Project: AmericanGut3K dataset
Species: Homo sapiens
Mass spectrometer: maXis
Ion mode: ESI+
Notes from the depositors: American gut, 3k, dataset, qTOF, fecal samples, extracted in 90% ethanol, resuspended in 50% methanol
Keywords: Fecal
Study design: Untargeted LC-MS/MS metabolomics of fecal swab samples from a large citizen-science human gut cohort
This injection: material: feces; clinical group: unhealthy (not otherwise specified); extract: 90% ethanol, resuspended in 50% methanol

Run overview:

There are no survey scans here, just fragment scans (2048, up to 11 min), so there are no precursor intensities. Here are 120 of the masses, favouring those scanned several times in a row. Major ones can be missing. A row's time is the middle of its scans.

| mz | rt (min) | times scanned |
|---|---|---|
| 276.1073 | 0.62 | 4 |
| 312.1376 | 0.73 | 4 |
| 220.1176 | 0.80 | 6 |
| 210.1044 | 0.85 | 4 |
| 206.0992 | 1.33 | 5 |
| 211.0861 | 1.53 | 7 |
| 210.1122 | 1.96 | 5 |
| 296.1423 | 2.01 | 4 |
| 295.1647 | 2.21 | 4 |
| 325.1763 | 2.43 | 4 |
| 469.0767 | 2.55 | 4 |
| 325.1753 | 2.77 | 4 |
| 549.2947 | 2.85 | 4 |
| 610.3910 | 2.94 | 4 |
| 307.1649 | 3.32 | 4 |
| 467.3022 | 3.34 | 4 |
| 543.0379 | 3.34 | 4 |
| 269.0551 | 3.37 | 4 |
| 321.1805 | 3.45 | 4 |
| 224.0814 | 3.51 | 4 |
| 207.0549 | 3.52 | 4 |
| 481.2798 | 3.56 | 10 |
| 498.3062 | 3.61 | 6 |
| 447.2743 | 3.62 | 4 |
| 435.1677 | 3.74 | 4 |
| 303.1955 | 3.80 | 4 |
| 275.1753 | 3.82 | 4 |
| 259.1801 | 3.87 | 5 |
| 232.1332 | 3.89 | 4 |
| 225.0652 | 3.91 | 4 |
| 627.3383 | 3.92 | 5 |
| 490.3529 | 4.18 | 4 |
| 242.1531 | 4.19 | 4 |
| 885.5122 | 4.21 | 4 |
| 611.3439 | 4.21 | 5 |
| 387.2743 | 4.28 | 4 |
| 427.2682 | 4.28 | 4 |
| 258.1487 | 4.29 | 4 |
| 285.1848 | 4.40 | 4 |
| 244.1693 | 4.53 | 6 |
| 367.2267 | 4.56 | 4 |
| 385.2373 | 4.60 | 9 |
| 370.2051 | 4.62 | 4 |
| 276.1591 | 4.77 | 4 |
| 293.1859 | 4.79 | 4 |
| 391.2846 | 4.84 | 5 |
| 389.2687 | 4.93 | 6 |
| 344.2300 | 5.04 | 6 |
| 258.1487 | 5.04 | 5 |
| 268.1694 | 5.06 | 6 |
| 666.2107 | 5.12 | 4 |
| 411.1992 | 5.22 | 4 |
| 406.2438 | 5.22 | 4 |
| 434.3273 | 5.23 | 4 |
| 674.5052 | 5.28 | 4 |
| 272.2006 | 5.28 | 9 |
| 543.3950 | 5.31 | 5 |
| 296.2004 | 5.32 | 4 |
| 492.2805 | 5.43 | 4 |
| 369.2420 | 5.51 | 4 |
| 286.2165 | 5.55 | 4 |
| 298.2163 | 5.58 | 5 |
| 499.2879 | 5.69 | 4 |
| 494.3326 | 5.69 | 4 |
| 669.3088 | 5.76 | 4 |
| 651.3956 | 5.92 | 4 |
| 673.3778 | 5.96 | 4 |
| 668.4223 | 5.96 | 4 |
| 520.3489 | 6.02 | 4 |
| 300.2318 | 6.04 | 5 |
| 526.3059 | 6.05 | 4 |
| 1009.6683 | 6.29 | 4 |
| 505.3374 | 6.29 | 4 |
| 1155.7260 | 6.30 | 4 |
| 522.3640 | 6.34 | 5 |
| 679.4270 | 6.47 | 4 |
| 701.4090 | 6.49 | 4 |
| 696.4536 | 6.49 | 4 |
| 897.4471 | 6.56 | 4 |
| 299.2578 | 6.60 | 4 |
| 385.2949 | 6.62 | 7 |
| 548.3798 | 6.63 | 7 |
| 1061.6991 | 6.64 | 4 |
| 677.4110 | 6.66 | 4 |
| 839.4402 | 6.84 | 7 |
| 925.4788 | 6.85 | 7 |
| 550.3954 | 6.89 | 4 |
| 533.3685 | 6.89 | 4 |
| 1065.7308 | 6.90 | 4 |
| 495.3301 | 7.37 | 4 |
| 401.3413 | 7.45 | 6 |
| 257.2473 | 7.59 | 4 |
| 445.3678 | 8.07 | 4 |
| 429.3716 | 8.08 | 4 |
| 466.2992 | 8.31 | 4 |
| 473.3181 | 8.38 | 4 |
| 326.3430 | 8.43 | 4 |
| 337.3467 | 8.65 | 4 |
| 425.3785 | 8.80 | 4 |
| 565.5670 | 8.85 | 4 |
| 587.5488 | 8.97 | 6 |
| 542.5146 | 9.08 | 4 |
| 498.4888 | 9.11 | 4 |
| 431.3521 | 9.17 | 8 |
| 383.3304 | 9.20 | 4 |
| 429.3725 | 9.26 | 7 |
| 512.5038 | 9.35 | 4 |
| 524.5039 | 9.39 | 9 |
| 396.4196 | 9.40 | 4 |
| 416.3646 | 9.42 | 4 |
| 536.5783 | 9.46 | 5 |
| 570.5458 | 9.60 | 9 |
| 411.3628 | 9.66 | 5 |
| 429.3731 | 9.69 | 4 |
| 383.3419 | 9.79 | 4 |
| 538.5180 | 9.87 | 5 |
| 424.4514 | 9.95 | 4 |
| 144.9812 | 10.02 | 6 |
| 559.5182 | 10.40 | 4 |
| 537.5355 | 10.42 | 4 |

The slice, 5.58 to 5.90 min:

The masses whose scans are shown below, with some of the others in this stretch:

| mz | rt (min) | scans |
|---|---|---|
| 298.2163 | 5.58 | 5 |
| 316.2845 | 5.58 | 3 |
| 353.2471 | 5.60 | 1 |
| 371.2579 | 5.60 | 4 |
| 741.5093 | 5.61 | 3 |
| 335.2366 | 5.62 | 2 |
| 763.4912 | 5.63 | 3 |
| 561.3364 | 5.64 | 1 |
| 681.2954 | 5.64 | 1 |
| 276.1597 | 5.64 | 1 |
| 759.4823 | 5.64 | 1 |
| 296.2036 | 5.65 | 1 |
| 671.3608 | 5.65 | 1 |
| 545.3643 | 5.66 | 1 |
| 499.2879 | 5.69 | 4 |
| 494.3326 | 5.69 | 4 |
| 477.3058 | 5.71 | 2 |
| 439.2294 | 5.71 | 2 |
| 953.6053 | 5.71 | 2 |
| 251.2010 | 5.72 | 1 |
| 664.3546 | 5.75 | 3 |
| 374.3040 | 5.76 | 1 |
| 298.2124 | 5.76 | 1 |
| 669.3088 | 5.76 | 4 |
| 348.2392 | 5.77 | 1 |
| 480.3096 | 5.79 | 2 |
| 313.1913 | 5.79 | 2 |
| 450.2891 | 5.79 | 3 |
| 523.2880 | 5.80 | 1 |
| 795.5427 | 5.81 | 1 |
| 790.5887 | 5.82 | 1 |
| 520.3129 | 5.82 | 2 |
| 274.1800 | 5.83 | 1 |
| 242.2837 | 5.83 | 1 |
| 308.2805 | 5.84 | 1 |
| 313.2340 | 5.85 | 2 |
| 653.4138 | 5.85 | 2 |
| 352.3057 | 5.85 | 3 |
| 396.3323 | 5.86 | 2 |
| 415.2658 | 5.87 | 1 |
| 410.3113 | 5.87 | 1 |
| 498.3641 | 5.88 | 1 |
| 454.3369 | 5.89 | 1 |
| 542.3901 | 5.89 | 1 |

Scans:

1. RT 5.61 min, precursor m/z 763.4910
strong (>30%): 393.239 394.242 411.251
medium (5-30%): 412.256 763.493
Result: Best ion formula, uncertain: C48H68NaO6+.
Peaks:
  m/z 393.239 C24H34NaO3+
  m/z 763.493 C48H68NaO6+ (precursor)

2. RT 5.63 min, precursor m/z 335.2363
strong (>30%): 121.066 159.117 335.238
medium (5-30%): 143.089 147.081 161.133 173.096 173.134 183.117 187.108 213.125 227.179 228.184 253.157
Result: Best ion formula, uncertain: C24H31O+. Another ion of the same compound would help confirm this.

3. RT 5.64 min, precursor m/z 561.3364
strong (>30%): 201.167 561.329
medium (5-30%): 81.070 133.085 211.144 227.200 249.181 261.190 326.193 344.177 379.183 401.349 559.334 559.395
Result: Fragments with one fitting formula: 81.070 C6H9+.

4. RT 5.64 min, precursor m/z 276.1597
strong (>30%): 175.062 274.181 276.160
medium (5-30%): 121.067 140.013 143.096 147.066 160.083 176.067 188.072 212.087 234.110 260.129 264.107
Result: Best ion formula, uncertain: C16H22NO3+.

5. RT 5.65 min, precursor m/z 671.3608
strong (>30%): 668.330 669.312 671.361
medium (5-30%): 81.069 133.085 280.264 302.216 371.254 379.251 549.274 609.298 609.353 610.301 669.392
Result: Not annotated.

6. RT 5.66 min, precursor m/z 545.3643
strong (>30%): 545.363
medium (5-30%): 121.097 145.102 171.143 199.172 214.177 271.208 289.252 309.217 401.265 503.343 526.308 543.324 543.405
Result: Best ion formula, uncertain: C27H54NaO9+. Another ion of the same compound would help confirm this.

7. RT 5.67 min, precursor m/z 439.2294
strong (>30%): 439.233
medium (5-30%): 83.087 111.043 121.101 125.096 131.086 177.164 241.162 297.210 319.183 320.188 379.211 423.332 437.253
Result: Fragments with one fitting formula: 131.086 C10H11+, 125.096 C8H13O+, 121.101 C9H13+.

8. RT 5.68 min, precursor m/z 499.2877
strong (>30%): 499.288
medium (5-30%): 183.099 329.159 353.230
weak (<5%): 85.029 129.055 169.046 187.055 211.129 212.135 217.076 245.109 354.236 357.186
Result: Tentatively CCCCCCCC(CC(=O)O)OC(=O)CC(CCCCC)OC1OC(C)C(O)C(O)C1O or a related isomer (C24H44O9, [M+Na]+).
Possible structures for C24H44O9 [M+Na]+ (probability):
  CCCCCCCC(CC(=O)O)OC(=O)CC(CCCCC)OC1OC(C)C(O)C(O)C1O: 14%
  CCCCCCCC(CC(=O)OC(CCCCC)CC(=O)O)OC1OC(C)C(O)C(O)C1O (in silico): 5%
  other: 81%
Peaks:
  m/z 85.029 C4H5O2+
  m/z 129.055 C6H9O3+
  m/z 169.046 C6H10NaO4+
  m/z 183.099 C8H16NaO3+
  m/z 329.159 C16H25O7+
  m/z 353.230 C18H34NaO5+

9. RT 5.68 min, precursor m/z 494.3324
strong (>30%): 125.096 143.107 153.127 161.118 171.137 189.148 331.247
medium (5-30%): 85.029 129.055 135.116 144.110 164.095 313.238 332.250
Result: Appears at about the same time as scan 8, and the two masses fit one molecule, C24H44O9, as [M+Na]+ there and [M+NH4]+ here. From this scan alone: Tentatively CCCCCCCCCC(CC(=O)O)OC(=O)CC(CCC)OC1OC(C)C(O)C(O)C1O or a related isomer (C24H44O9, [M+NH4]+).
Peaks:
  m/z 85.029 C4H5O2+
  m/z 125.096 C8H13O+
  m/z 129.055 C6H9O3+
  m/z 135.116 C10H15+
  m/z 143.107 C8H15O2+
  m/z 153.127 C10H17O+
  m/z 161.118 C8H17O3+
  m/z 171.137 C10H19O2+
  m/z 189.148 C10H21O3+
  m/z 313.238 C18H33O4+
  m/z 331.247 C18H35O5+

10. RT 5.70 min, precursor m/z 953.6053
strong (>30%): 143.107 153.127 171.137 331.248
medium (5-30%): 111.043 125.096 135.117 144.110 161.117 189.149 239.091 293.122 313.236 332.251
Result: Best ion formula, uncertain: C48H89O18+.
Peaks:
  m/z 111.043 C6H7O2+
  m/z 125.096 C8H13O+
  m/z 135.117 C10H15+
  m/z 143.107 C8H15O2+
  m/z 153.127 C10H17O+
  m/z 161.117 C8H17O3+
  m/z 171.137 C10H19O2+
  m/z 239.091 C12H15O5+
  m/z 293.122 C12H21O8+
  m/z 313.236 C18H33O4+
  m/z 331.248 C18H35O5+

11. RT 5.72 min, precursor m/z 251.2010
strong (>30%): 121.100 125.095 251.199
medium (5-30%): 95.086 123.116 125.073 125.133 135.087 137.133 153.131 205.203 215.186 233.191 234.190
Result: Best ion formula, uncertain: C16H27O2+.
Peaks:
  m/z 95.086 C7H11+
  m/z 123.116 C9H15+
  m/z 125.095 C8H13O+
  m/z 125.133 C9H17+
  m/z 233.191 C16H25O+
  m/z 251.199 C16H27O2+ (precursor)

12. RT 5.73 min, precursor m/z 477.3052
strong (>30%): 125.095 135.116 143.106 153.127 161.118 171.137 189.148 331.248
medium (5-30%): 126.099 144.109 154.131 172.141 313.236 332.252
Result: Appears at about the same time as scan 8, and together they fit one molecule, C24H44O9, as [M+Na]+ there and [M+H]+ here. So this ion is probably C24H45O9+.
Possible structures for C24H44O9 [M+H]+ (probability):
  CCCCCCCC(CC(=O)O)OC(=O)CC(CCCCC)OC1OC(C)C(O)C(O)C1O: 18%
  CCCCCCCC(CC(=O)OC(CCCCC)CC(=O)O)OC1OC(C)C(O)C(O)C1O (in silico): 7%
  other: 75%
Peaks:
  m/z 125.095 C8H13O+
  m/z 135.116 C10H15+
  m/z 143.106 C8H15O2+
  m/z 153.127 C10H17O+
  m/z 161.118 C8H17O3+
  m/z 171.137 C10H19O2+
  m/z 189.148 C10H21O3+
  m/z 313.236 C18H33O4+
  m/z 331.248 C18H35O5+

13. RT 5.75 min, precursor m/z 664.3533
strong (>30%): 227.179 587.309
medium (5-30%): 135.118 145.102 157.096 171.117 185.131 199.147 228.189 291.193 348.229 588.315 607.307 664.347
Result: Best ion formula, uncertain: C31H54NO14+. Another ion of the same compound would help confirm this.
Peaks:
  m/z 135.118 C10H15+
  m/z 145.102 C11H13+
  m/z 171.117 C13H15+
  m/z 199.147 C15H19+
  m/z 227.179 C17H23+
  m/z 588.315 C29H48O12+•
  m/z 664.347 C31H54NO14+ (precursor)

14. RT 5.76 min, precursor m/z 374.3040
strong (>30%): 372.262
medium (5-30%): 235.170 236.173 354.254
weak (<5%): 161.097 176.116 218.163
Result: Composition C24H40NO2+; not identified further. A better scan would help confirm this. Much of the strong signal is not assigned to this ion.

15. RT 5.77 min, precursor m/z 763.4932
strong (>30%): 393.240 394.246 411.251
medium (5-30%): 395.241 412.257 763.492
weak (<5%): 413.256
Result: Best ion formula, uncertain: C48H68NaO6+. Class: Steroids and steroid derivatives.
Peaks:
  m/z 394.246 C24H35NaO3+•
  m/z 763.492 C48H68NaO6+ (precursor)

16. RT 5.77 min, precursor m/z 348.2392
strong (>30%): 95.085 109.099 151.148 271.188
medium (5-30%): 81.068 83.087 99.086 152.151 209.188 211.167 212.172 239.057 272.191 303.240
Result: Best ion formula, uncertain: C17H34NO6+. A better scan would help confirm this.

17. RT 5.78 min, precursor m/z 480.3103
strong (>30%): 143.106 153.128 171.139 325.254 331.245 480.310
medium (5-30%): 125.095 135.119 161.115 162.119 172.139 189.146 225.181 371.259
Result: Not annotated.

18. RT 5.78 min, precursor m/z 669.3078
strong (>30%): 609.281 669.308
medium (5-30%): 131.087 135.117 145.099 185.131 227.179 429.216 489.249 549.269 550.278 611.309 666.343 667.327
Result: Best ion formula, uncertain: C31H50NaO14+. A better scan would help confirm this.

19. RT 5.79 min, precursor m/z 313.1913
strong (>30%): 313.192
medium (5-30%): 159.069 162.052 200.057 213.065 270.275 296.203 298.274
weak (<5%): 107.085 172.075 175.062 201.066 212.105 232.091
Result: Fragments with one fitting formula: 107.085 C8H11+.

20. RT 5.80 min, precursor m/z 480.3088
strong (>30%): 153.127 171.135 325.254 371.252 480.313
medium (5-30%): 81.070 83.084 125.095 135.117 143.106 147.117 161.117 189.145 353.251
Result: Fragments with one fitting formula: 161.117 C8H17O3+, 153.127 C10H17O+, 147.117 C11H15+, 143.106 C8H15O2+, 135.117 C10H15+, 81.070 C6H9+.

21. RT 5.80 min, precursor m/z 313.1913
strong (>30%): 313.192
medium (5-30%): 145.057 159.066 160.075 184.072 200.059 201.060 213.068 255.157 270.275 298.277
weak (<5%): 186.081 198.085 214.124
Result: Unassigned.

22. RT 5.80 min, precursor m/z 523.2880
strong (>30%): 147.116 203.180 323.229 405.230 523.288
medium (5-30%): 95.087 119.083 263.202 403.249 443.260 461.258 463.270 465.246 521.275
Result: Best ion formula, uncertain: C26H44NaO9+. A better scan would help confirm this.

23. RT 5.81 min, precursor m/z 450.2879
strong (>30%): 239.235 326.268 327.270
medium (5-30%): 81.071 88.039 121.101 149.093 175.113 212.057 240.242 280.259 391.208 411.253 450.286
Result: Best ion formula, uncertain: C22H44NO6S+.
Peaks:
  m/z 88.039 C3H6NO2+
  m/z 121.101 C9H13+
  m/z 326.268 C19H36NO3+
  m/z 450.286 C22H44NO6S+ (precursor)

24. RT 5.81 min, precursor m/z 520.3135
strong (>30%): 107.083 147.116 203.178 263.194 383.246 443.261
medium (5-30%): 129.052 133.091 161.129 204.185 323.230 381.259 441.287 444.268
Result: Best ion formula, uncertain: C25H46NO10+. A better scan would help confirm this.

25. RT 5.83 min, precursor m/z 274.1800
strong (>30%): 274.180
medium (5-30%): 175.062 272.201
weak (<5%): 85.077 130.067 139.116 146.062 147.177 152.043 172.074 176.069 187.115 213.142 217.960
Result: Likely formula C17H23NO2 ([M+H]+, ion C17H24NO2+).

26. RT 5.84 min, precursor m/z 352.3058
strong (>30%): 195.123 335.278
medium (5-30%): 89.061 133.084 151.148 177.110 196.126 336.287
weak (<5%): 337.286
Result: Best ion formula, uncertain: C18H42NO5+. A better scan would help confirm this.
Possible structures for C18H38O5 [M+NH4]+ (probability):
  2-[2-[2-(2-decoxyethoxy)ethoxy]ethoxy]ethanol, CCCCCCCCCCOCCOCCOCCOCCO: 27%
  other: 73%
Peaks:
  m/z 151.148 C11H19+
  m/z 195.123 C8H19O5+
  m/z 335.278 C18H39O5+

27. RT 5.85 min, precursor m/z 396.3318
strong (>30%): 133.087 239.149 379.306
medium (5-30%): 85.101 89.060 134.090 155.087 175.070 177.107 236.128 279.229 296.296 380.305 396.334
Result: Tentatively 2-[2-[2-[2-(2-decoxyethoxy)ethoxy]ethoxy]ethoxy]ethanol, CCCCCCCCCCOCCOCCOCCOCCOCCO or a related isomer (C20H42O6, [M+NH4]+). A better scan would help confirm this.
Peaks:
  m/z 85.101 C6H13+
  m/z 89.060 C4H9O2+
  m/z 239.149 C10H23O6+
  m/z 296.296 C19H38NO+
  m/z 379.306 C20H43O6+
  m/z 396.334 C20H46NO6+ (precursor)

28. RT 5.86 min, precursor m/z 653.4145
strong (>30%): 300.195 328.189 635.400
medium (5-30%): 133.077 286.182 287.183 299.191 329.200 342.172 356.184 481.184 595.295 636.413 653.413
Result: No annotation.

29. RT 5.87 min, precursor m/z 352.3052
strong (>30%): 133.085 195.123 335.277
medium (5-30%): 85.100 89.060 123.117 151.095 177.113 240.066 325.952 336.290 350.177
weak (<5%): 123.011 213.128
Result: Best ion formula, uncertain: C18H42NO5+. A better scan would help confirm this.

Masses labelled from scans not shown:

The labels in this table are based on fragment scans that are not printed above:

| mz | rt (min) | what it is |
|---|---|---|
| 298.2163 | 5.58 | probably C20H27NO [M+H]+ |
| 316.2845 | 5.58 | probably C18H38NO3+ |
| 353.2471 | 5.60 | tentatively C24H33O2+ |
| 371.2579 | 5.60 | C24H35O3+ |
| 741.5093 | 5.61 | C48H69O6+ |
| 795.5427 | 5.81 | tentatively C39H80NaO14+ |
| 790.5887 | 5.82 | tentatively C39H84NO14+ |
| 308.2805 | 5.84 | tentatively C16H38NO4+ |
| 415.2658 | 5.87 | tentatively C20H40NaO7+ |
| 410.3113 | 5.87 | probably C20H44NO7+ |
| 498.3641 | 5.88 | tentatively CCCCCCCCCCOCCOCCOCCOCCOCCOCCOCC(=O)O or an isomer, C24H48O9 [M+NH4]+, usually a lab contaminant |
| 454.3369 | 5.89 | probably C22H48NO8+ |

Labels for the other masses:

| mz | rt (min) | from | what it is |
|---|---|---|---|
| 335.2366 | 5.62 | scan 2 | tentatively C24H31O+ |
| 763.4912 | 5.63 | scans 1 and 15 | tentatively C48H68NaO6+ |
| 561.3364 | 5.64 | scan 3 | unlabelled |
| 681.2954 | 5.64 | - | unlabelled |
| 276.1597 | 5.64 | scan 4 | tentatively C16H22NO3+ |
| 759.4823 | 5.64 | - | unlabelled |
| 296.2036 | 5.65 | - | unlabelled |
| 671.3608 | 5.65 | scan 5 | unlabelled |
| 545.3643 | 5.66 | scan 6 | tentatively C27H54NaO9+ |
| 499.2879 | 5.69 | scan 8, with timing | tentatively CCCCCCCC(CC(=O)O)OC(=O)CC(CCCCC)OC1OC(C)C(O)C(O)C1O or an isomer, C24H44O9 [M+Na]+, though it may just be [M+Na]+ of the molecule that gives 494.3326 (C24H44O9) |
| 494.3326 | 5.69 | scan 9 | tentatively CCCCCCCCCC(CC(=O)O)OC(=O)CC(CCC)OC1OC(C)C(O)C(O)C1O or an isomer, C24H44O9 [M+NH4]+ |
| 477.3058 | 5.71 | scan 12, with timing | probably [M+H]+ of the molecule that gives 494.3326 (C24H44O9) |
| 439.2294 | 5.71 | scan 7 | unlabelled |
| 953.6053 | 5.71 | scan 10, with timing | probably [2M+H]+ of the molecule that gives 494.3326 (C24H44O9) |
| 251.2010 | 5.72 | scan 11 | tentatively C16H27O2+ |
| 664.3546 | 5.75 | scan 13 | tentatively C31H54NO14+ |
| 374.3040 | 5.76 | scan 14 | probably C24H40NO2+ (the spectrum may be mixed) |
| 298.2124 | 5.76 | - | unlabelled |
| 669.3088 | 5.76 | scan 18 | tentatively C31H50NaO14+ |
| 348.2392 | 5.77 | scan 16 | tentatively C17H34NO6+ |
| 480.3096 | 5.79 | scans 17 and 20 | unlabelled |
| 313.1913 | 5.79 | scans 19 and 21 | unlabelled |
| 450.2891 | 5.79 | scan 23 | tentatively C22H44NO6S+ |
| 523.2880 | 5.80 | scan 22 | tentatively C26H44NaO9+ |
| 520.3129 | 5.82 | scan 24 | tentatively C25H46NO10+ |
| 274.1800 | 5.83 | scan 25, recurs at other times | probably C17H23NO2 [M+H]+ (perhaps background, or a peak's tail) |
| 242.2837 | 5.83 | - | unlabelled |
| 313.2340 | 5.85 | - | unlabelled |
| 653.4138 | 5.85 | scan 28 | unlabelled |
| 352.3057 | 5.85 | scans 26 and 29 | tentatively C18H42NO5+ |
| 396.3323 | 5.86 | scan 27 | tentatively 2-[2-[2-[2-(2-decoxyethoxy)ethoxy]ethoxy]ethoxy]ethanol or an isomer, C20H42O6 [M+NH4]+, usually a lab contaminant |
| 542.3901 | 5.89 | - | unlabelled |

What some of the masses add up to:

- At 5.69 min, 3 masses probably come from one molecule, tentatively CCCCCCCCCC(CC(=O)O)OC(=O)CC(CCC)OC1OC(C)C(O)C(O)C1O or an isomer (C24H44O9): 494.3326 [M+NH4]+, 477.3058 [M+H]+ and 953.6053 [2M+H]+.